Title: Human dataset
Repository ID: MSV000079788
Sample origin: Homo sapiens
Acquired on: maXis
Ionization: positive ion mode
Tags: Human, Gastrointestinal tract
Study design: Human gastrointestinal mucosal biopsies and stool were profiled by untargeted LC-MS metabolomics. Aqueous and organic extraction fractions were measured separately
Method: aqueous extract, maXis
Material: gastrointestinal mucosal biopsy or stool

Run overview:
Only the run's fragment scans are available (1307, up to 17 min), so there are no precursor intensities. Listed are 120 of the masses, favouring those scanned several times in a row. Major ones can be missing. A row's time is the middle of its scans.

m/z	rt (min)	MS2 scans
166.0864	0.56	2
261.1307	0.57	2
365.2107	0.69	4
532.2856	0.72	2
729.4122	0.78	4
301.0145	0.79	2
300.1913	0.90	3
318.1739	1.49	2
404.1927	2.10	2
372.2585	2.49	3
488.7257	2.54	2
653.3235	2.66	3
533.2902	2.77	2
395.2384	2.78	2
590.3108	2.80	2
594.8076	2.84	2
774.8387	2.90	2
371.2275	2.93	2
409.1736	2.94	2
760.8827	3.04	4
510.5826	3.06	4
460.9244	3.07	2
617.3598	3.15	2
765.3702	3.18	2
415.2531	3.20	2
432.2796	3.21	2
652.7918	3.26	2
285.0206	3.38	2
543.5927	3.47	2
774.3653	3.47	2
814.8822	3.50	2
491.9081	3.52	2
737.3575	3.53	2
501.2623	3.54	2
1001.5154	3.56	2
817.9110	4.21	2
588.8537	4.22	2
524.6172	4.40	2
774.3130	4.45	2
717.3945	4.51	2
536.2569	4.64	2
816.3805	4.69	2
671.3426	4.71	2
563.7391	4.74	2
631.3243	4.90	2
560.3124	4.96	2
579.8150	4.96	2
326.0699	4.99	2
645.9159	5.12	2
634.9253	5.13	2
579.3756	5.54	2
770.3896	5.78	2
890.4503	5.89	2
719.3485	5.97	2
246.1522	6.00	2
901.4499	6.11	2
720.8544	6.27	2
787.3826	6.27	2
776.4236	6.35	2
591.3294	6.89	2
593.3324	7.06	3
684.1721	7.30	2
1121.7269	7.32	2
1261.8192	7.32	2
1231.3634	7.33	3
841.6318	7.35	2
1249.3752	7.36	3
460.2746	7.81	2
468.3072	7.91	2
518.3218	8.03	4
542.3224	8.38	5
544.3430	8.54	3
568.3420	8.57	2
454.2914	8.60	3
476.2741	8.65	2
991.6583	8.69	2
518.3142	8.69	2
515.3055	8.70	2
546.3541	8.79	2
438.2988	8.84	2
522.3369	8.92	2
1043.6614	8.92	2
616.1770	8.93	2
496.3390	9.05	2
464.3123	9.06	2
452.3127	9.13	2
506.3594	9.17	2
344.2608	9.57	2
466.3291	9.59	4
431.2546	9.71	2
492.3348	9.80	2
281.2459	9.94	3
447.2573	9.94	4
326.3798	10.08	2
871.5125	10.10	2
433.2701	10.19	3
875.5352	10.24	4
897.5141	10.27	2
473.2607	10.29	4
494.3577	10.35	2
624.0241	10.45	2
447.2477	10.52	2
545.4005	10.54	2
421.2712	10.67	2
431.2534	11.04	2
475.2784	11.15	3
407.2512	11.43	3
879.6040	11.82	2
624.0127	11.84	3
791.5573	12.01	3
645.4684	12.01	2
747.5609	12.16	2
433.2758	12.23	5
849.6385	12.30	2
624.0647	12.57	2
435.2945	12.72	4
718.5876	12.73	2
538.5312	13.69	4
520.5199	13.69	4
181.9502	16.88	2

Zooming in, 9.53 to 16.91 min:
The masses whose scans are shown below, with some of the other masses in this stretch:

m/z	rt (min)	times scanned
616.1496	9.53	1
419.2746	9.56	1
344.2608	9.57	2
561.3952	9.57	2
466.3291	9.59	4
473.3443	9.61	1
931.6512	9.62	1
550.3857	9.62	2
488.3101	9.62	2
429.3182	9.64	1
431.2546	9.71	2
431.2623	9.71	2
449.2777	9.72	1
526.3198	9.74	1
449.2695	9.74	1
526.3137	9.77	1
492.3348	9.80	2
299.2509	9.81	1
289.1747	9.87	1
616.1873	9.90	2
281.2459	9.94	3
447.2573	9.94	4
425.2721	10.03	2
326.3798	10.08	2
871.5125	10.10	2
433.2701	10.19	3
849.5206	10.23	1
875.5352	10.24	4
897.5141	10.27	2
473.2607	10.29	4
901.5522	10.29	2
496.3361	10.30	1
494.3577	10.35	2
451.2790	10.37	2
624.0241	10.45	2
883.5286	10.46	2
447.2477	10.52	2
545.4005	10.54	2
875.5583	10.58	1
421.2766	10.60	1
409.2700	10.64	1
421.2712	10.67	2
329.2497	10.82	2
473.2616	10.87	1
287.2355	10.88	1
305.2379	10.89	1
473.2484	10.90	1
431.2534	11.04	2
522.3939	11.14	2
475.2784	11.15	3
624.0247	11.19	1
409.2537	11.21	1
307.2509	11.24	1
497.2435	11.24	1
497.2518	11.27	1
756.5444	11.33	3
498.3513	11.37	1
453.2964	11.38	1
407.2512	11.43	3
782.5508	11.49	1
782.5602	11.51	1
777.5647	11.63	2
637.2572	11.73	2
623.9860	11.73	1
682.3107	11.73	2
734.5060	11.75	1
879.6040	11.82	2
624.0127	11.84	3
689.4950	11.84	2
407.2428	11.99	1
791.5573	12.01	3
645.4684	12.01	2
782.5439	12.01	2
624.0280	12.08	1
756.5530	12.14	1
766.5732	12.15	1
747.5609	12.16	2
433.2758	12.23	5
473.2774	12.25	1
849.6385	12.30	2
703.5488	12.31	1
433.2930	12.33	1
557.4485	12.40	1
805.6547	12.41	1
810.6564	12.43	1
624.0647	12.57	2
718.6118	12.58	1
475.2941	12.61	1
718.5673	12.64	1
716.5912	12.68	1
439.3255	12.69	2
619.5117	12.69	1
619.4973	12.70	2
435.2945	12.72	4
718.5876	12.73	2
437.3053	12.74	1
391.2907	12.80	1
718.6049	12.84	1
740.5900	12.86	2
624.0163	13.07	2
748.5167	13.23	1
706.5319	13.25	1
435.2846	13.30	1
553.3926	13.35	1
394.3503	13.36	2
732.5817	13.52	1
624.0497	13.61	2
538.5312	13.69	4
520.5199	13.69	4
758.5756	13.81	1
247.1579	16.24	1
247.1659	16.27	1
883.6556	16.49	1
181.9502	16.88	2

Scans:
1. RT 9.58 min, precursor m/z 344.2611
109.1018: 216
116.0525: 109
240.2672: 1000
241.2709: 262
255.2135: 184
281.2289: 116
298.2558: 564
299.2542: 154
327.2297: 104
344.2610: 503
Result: Ion formula probably C19H38NO2S+. A better scan would help confirm this. (p = 0.74).
Peak assignments:
- 109.1018 = C8H13+
- 116.0525 = C5H10NS+
- 240.2672 = C16H34N+
- 255.2135 = C16H31S+
- 281.2289 = C18H33S+
- 298.2558 = C18H36NS+
- 344.2610 = C19H38NO2S+ (precursor)

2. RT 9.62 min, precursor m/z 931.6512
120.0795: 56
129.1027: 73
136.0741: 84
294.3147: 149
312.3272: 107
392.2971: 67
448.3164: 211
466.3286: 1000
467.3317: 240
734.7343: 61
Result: Ion formula probably C46H97N2O12P2+. (p = 0.80).
Peak assignments:
- 136.0741 = C8H10NO+
- 294.3147 = C20H40N+
- 312.3272 = C20H42NO+
- 448.3164 = C23H47NO5P+

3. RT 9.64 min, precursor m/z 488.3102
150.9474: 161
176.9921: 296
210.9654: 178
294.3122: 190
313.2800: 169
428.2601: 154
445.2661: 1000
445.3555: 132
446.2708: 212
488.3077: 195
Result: Tentatively the lipid LPE O-18:1 (C23H48NO6P, [M+Na]+).

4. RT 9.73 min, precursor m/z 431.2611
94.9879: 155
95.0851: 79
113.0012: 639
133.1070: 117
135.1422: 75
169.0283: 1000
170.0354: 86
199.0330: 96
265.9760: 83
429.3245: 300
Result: Fragments with one fitting formula: 95.0851 C7H11+.

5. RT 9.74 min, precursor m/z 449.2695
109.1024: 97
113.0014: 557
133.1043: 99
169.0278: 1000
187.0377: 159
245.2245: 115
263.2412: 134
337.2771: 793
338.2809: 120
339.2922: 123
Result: Fragments with one fitting formula: 109.1024 C8H13+.

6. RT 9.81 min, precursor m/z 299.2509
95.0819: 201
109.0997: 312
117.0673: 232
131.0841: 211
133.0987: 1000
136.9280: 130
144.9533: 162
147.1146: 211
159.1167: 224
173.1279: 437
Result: No annotation.

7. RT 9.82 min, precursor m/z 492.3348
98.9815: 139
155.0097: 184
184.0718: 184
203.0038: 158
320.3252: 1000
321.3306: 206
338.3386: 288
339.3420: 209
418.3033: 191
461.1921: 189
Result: No confident match or formula.

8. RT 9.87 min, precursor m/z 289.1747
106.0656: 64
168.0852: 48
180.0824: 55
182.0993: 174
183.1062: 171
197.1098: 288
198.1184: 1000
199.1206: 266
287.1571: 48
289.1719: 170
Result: Fragments with one fitting formula: 106.0656 C7H8N+. Formula candidates: C17H25N2S+, score 0.08.

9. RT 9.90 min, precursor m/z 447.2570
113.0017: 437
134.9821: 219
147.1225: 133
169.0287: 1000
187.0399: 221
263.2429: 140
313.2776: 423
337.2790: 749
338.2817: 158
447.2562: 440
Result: Fragments with one fitting formula: 147.1225 C5H15N4O+.

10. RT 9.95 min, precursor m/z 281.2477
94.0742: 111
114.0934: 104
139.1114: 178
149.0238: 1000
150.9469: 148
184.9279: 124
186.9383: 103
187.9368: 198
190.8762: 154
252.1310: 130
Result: Ion formula probably C18H33O2+. A better scan would help confirm this. Some main peaks are unassigned, so the spectrum may be mixed.

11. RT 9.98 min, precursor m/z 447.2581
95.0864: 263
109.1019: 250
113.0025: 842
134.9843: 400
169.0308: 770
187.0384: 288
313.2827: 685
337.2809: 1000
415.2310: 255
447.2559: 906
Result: Losses from the precursor: CH4O to 415.2310. Fragments with one fitting formula: 109.1019 C8H13+, 95.0864 C7H11+.

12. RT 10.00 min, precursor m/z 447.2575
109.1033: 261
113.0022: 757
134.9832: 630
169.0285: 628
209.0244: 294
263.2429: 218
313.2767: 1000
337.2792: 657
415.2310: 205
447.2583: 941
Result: Losses from the precursor: CH4O to 415.2310.

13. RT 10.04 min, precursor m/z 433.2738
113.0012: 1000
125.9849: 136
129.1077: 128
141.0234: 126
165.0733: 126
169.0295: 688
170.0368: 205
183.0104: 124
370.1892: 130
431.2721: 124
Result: Ion formula probably C22H42O6P+. A better scan would help confirm this.

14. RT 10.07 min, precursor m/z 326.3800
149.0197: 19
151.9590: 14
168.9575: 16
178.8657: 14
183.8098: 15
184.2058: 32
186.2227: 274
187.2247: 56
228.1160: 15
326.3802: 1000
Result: Tentatively Didecyl-dimethylammonium, CCCCCCCCCC[N+](C)(C)CCCCCCCCCC or a related isomer (C22H48N, [M]+). (p = 0.54). Likely class: Organonitrogen compounds. A better scan would help confirm this.
Peak assignments:
- 184.2058 = C12H26N+
- 186.2227 = C12H28N+
- 326.3802 = C22H48N+ (precursor)

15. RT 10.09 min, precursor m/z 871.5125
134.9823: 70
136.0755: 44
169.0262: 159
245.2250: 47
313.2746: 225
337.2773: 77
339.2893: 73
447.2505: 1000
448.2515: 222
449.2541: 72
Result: Ion formula probably C40H82NaO14P2+. A better scan would help confirm this. (p = 0.63).
Peak assignments:
- 134.9823 = CH5NaO4P+
- 313.2746 = C19H37O3+

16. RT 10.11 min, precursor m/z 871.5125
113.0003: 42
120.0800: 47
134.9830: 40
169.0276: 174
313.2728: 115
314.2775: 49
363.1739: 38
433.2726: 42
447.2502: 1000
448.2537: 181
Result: Ion formula probably C40H82NaO14P2+. A better scan would help confirm this. (p = 0.62).
Peak assignments:
- 313.2728 = C19H37O3+

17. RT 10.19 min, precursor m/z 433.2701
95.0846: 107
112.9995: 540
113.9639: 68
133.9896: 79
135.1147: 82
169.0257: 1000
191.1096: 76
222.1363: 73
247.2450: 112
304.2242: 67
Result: Ion formula probably C22H42O6P+. A better scan would help confirm this. (p = 0.77).
Peak assignments:
- 95.0846 = C7H11+
- 112.9995 = CH6O4P+
- 169.0257 = C4H10O5P+

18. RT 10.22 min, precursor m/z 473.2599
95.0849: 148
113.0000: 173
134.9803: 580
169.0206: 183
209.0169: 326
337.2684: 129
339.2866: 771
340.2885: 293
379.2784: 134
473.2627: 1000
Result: Ion formula probably C22H43NaO7P+. (p = 0.56).
Peak assignments:
- 95.0849 = C7H11+
- 134.9803 = CH5NaO4P+
- 209.0169 = C4H11NaO6P+
- 337.2684 = C19H38NaO3+
- 379.2784 = C21H40NaO4+
- 473.2627 = C22H43NaO7P+ (precursor)

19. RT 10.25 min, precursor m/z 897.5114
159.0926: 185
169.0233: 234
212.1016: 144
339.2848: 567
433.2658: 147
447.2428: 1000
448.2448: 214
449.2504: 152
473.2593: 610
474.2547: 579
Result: Fragments with one fitting formula: 169.0233 C6H5N2O4+.

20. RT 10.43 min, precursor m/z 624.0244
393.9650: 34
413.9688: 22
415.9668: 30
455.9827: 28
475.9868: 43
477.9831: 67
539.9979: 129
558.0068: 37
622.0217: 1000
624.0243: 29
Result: Likely inorganic or metal-containing ion. (p = 0.80)

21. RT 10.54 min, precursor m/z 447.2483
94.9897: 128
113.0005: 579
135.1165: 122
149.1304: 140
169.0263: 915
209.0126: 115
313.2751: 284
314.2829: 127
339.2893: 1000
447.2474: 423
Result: Fragments with one fitting formula: 135.1165 C10H15+. Formula candidates: C20H41NaO7P+, score 0.15.

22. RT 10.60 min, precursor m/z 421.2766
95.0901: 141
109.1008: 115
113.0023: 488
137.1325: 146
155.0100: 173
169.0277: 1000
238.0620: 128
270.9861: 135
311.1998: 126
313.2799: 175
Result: Fragments with one fitting formula: 137.1325 C10H17+, 109.1008 C8H13+.

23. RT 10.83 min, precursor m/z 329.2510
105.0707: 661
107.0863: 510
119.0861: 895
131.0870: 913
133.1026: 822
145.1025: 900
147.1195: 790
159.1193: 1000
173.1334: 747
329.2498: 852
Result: Fragments with one fitting formula: 119.0861 C9H11+, 107.0863 C8H11+, 105.0707 C8H9+.

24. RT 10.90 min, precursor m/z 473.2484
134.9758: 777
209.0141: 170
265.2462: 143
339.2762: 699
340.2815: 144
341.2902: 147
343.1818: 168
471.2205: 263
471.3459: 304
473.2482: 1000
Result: Unknown.

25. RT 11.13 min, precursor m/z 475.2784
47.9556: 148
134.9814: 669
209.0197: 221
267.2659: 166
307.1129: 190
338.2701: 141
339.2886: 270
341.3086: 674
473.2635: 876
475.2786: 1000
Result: Ion formula probably C22H45NaO7P+.

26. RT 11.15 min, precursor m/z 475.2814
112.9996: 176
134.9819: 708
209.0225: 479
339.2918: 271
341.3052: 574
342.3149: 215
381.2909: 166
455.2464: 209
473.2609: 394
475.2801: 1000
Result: Ion formula C22H45NaO7P+; adduct and structure open. A better scan would help confirm this.

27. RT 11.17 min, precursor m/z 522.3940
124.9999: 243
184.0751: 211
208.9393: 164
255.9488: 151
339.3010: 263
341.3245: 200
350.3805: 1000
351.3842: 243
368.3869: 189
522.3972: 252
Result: Ion formula C27H57NO6P+; adduct and structure open. A better scan would help confirm this.

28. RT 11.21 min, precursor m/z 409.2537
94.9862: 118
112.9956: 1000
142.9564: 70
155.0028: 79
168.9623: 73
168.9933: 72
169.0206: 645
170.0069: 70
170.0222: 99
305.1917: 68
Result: Unassigned.

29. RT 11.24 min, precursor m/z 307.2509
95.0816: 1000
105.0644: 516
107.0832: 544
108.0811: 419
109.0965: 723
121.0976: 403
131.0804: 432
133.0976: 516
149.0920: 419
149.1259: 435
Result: Fragments with one fitting formula: 108.0811 C7H10N+, 105.0644 C3H9N2O2+.

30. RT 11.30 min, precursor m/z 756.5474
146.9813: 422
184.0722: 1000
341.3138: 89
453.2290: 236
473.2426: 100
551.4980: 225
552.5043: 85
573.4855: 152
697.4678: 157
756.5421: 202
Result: Ion formula probably C40H80NNaO8P+. (p = 0.58).
Peak assignments:
- 146.9813 = C2H5NaO4P+
- 756.5421 = C40H80NNaO8P+ (precursor)

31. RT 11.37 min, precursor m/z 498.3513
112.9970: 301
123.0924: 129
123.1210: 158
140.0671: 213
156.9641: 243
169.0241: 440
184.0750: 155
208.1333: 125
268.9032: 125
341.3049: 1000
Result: Fragments with one fitting formula: 123.0924 C7H11N2+.

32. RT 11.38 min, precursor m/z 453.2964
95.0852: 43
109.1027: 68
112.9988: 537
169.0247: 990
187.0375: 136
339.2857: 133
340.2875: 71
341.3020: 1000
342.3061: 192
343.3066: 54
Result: Ion C22H46O7P+, likely [M+H]+ of C22H45O7P; structure open. (p = 0.97).
Peak assignments:
- 95.0852 = C7H11+
- 112.9988 = CH6O4P+
- 169.0247 = C4H10O5P+
- 341.3020 = C21H41O3+
Chance of each structure for C22H45O7P [M+H]+:
- CCCCCCCCCCCCCCCCCC(=O)OCC(O)COP(=O)(O)OC, p=52%
- CCCCCCCCCCCCCCCCCC(=O)OC(CO)COP(=O)(O)OC (in silico), p=3%
- not listed, p=45%

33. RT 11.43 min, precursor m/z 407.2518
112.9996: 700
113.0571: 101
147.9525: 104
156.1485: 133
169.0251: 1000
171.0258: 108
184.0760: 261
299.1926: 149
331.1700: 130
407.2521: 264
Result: Fragments with one fitting formula: 156.1485 C8H18N3+.

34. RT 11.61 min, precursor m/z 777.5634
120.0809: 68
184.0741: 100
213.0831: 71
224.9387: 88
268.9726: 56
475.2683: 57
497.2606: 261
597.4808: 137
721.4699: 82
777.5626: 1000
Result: Unknown.

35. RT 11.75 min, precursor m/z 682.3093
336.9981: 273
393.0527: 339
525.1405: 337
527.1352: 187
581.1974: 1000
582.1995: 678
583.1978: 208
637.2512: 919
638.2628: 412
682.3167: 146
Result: Losses from the precursor: C2H7N to 637.2512.

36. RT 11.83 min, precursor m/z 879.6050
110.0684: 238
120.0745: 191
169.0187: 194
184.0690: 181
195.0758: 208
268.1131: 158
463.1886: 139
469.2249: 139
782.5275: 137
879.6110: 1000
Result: Ion formula probably C48H89NaO10P+. This ion alone may not settle the call.

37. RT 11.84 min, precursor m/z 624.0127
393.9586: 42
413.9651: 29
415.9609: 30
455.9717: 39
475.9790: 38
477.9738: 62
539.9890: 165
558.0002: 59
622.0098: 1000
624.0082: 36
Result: Likely inorganic or metal-containing ion. (p = 0.80)

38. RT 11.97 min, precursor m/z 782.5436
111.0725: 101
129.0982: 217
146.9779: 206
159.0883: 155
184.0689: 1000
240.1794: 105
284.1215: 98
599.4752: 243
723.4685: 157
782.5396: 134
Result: Losses from the precursor: C3H9N to 723.4685.

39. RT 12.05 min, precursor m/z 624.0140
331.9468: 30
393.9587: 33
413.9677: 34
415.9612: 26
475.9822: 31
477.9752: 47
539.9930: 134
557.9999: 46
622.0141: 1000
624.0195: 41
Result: Likely inorganic or metal-containing ion. (p = 0.80)

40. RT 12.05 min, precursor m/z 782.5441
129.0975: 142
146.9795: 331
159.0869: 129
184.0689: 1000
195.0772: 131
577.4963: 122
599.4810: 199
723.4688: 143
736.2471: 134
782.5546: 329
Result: Losses from the precursor: C3H9N to 723.4688.

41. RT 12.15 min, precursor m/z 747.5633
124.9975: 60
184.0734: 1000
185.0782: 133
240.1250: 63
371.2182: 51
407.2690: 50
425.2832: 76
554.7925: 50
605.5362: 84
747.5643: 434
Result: Ion C40H80N2O8P+, likely [M+NH4]+ of C40H76NO8P; structure open. (p = 0.76).
Peak assignments:
- 124.9975 = C4HN2O3+
- 184.0734 = C5H15NO4P+
- 747.5643 = C40H80N2O8P+ (precursor)

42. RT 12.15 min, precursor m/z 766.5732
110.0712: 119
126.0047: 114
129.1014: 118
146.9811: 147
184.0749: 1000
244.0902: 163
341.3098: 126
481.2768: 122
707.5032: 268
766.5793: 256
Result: Ion formula probably C44H81NO7P+. (p = 0.76).
Peak assignments:
- 184.0749 = C12H10NO+
- 707.5032 = C41H72O7P+
- 766.5793 = C44H81NO7P+ (precursor)

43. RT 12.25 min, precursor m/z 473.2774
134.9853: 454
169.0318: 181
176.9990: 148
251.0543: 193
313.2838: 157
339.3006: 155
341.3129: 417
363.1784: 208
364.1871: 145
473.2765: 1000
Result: Unknown.

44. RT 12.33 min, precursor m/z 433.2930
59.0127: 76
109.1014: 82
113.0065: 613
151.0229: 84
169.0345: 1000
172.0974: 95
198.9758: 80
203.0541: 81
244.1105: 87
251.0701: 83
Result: Fragments with one fitting formula: 109.1014 C8H13+, 59.0127 C2H3O2+.

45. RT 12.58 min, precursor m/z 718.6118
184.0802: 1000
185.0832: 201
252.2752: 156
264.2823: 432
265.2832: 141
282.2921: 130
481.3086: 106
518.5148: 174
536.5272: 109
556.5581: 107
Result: Losses from the precursor: C6H10O5 to 556.5581.

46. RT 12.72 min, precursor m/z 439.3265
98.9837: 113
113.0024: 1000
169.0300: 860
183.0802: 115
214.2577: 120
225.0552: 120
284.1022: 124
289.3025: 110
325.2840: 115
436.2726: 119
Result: No confident match or formula.

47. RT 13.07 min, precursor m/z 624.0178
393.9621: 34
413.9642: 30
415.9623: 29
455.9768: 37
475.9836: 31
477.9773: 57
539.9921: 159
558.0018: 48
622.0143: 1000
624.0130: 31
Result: Likely inorganic or metal-containing ion. (p = 0.80)

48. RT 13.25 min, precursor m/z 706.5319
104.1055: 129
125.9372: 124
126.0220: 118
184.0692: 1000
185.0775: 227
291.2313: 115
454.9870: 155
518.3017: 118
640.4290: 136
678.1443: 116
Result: Ion formula probably C38H77NO8P+. A better scan would help confirm this.

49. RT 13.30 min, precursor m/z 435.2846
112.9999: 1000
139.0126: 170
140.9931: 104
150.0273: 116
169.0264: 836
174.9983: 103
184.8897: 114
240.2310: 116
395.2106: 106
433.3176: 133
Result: Fragments with one fitting formula: 139.0126 C5H3N2O3+.

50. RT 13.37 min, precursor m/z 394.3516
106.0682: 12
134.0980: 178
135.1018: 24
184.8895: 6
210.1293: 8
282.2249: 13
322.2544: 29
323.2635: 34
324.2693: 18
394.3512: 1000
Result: Ion formula probably C21H48NO5+. This spectrum alone may not be enough to confirm it.

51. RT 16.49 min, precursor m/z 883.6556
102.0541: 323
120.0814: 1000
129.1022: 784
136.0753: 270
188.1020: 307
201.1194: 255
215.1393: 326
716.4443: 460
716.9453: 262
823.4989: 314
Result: Fragments with one fitting formula: 102.0541 C4H8NO2+.

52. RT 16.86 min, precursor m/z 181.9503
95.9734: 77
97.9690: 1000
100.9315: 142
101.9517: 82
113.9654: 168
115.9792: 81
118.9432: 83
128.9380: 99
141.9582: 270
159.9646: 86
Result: Likely inorganic or metal-containing ion. (p = 0.80)

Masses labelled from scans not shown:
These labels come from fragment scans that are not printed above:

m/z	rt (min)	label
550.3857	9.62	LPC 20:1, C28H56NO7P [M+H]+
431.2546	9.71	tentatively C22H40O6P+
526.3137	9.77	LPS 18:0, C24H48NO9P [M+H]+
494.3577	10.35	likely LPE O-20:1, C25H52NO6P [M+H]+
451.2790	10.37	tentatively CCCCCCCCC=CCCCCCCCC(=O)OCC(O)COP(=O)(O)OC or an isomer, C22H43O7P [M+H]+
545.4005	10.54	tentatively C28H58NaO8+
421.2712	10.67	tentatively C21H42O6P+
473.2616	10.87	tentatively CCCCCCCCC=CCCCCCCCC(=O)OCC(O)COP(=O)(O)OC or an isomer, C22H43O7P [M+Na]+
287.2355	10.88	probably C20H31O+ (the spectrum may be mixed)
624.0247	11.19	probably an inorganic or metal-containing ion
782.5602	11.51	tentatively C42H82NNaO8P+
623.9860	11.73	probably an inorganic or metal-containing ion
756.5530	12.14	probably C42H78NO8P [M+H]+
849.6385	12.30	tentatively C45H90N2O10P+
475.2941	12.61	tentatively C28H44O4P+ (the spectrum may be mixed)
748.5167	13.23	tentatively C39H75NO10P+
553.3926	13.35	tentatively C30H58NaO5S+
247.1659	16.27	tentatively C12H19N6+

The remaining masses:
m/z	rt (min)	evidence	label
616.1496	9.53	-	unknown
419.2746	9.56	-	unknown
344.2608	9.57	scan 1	tentatively C19H38NO2S+
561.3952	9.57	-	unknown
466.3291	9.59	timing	probably [M+H]+ of the molecule that gives 488.3101 (tentatively LPE O-18:1)
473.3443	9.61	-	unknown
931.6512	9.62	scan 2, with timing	probably [2M+H]+ of the molecule that gives 488.3101 (tentatively LPE O-18:1)
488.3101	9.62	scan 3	tentatively LPE O-18:1, C23H48NO6P [M+Na]+
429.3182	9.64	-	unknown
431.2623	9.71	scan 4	unknown
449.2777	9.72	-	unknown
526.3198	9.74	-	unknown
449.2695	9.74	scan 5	unknown
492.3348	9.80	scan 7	unknown
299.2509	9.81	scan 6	unknown
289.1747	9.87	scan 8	unknown
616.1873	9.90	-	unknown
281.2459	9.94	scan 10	tentatively C18H33O2+ (the spectrum may be mixed)
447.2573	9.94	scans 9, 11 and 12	unknown
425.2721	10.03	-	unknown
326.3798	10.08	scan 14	tentatively Didecyl-dimethylammonium or an isomer, C22H48N [M]+, usually a lab contaminant
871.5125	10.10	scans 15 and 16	tentatively C40H82NaO14P2+
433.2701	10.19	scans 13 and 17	tentatively C22H42O6P+
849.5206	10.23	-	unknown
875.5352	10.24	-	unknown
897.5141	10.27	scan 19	unknown
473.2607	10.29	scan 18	tentatively C22H43NaO7P+
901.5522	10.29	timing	probably [2M+H]+ of the molecule that gives 451.2790 (tentatively CCCCCCCCC=CCCCCCCCC(=O)OCC(O)COP(=O)(O)OC or an isomer)
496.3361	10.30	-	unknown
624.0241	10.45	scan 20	probably an inorganic or metal-containing ion
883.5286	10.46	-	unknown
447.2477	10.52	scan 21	unknown
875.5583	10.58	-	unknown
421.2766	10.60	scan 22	unknown
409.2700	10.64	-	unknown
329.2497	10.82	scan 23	unknown
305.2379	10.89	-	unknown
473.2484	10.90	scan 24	unknown
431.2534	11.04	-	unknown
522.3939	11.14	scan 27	probably C27H57NO6P+
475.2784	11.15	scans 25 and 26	tentatively C22H45NaO7P+
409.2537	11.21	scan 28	unknown
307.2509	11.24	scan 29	unknown
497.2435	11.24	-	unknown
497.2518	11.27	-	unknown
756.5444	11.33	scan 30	tentatively C40H80NNaO8P+
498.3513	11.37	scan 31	unknown
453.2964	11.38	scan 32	probably C22H45O7P [M+H]+
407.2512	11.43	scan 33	unknown
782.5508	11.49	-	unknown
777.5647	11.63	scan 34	unknown
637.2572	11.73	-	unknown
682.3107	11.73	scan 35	unknown
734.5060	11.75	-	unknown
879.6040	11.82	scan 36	tentatively C48H89NaO10P+
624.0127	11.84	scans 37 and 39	probably an inorganic or metal-containing ion
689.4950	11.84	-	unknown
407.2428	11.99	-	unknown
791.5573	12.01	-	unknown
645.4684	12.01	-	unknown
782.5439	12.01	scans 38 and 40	unknown
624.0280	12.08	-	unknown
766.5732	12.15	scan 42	tentatively C44H81NO7P+
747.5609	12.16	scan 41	probably C40H76NO8P [M+NH4]+
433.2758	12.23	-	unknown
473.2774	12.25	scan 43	unknown
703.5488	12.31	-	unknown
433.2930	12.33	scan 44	unknown
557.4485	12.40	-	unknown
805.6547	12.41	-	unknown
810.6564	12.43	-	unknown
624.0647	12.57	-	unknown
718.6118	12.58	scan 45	unknown
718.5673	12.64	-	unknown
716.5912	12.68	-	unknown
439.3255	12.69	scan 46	unknown
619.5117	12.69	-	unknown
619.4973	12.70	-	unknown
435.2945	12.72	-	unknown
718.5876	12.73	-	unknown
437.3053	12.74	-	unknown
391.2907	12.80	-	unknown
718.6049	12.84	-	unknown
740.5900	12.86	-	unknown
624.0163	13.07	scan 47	probably an inorganic or metal-containing ion
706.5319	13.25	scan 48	tentatively C38H77NO8P+
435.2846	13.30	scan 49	unknown
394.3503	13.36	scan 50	tentatively C21H48NO5+
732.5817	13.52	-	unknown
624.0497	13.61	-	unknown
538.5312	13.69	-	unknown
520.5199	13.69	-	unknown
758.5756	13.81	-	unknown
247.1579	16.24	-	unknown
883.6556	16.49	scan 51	unknown
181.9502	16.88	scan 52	probably an inorganic or metal-containing ion

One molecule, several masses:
- At 9.62 min, 3 masses probably come from one molecule, tentatively LPE O-18:1 (C23H48NO6P): 488.3101 [M+Na]+, 466.3291 [M+H]+ and 931.6512 [2M+H]+.
- At 10.37 min, 2 masses probably come from one molecule, tentatively CCCCCCCCC=CCCCCCCCC(=O)OCC(O)COP(=O)(O)OC or an isomer (C22H43O7P): 451.2790 [M+H]+ and 901.5522 [2M+H]+.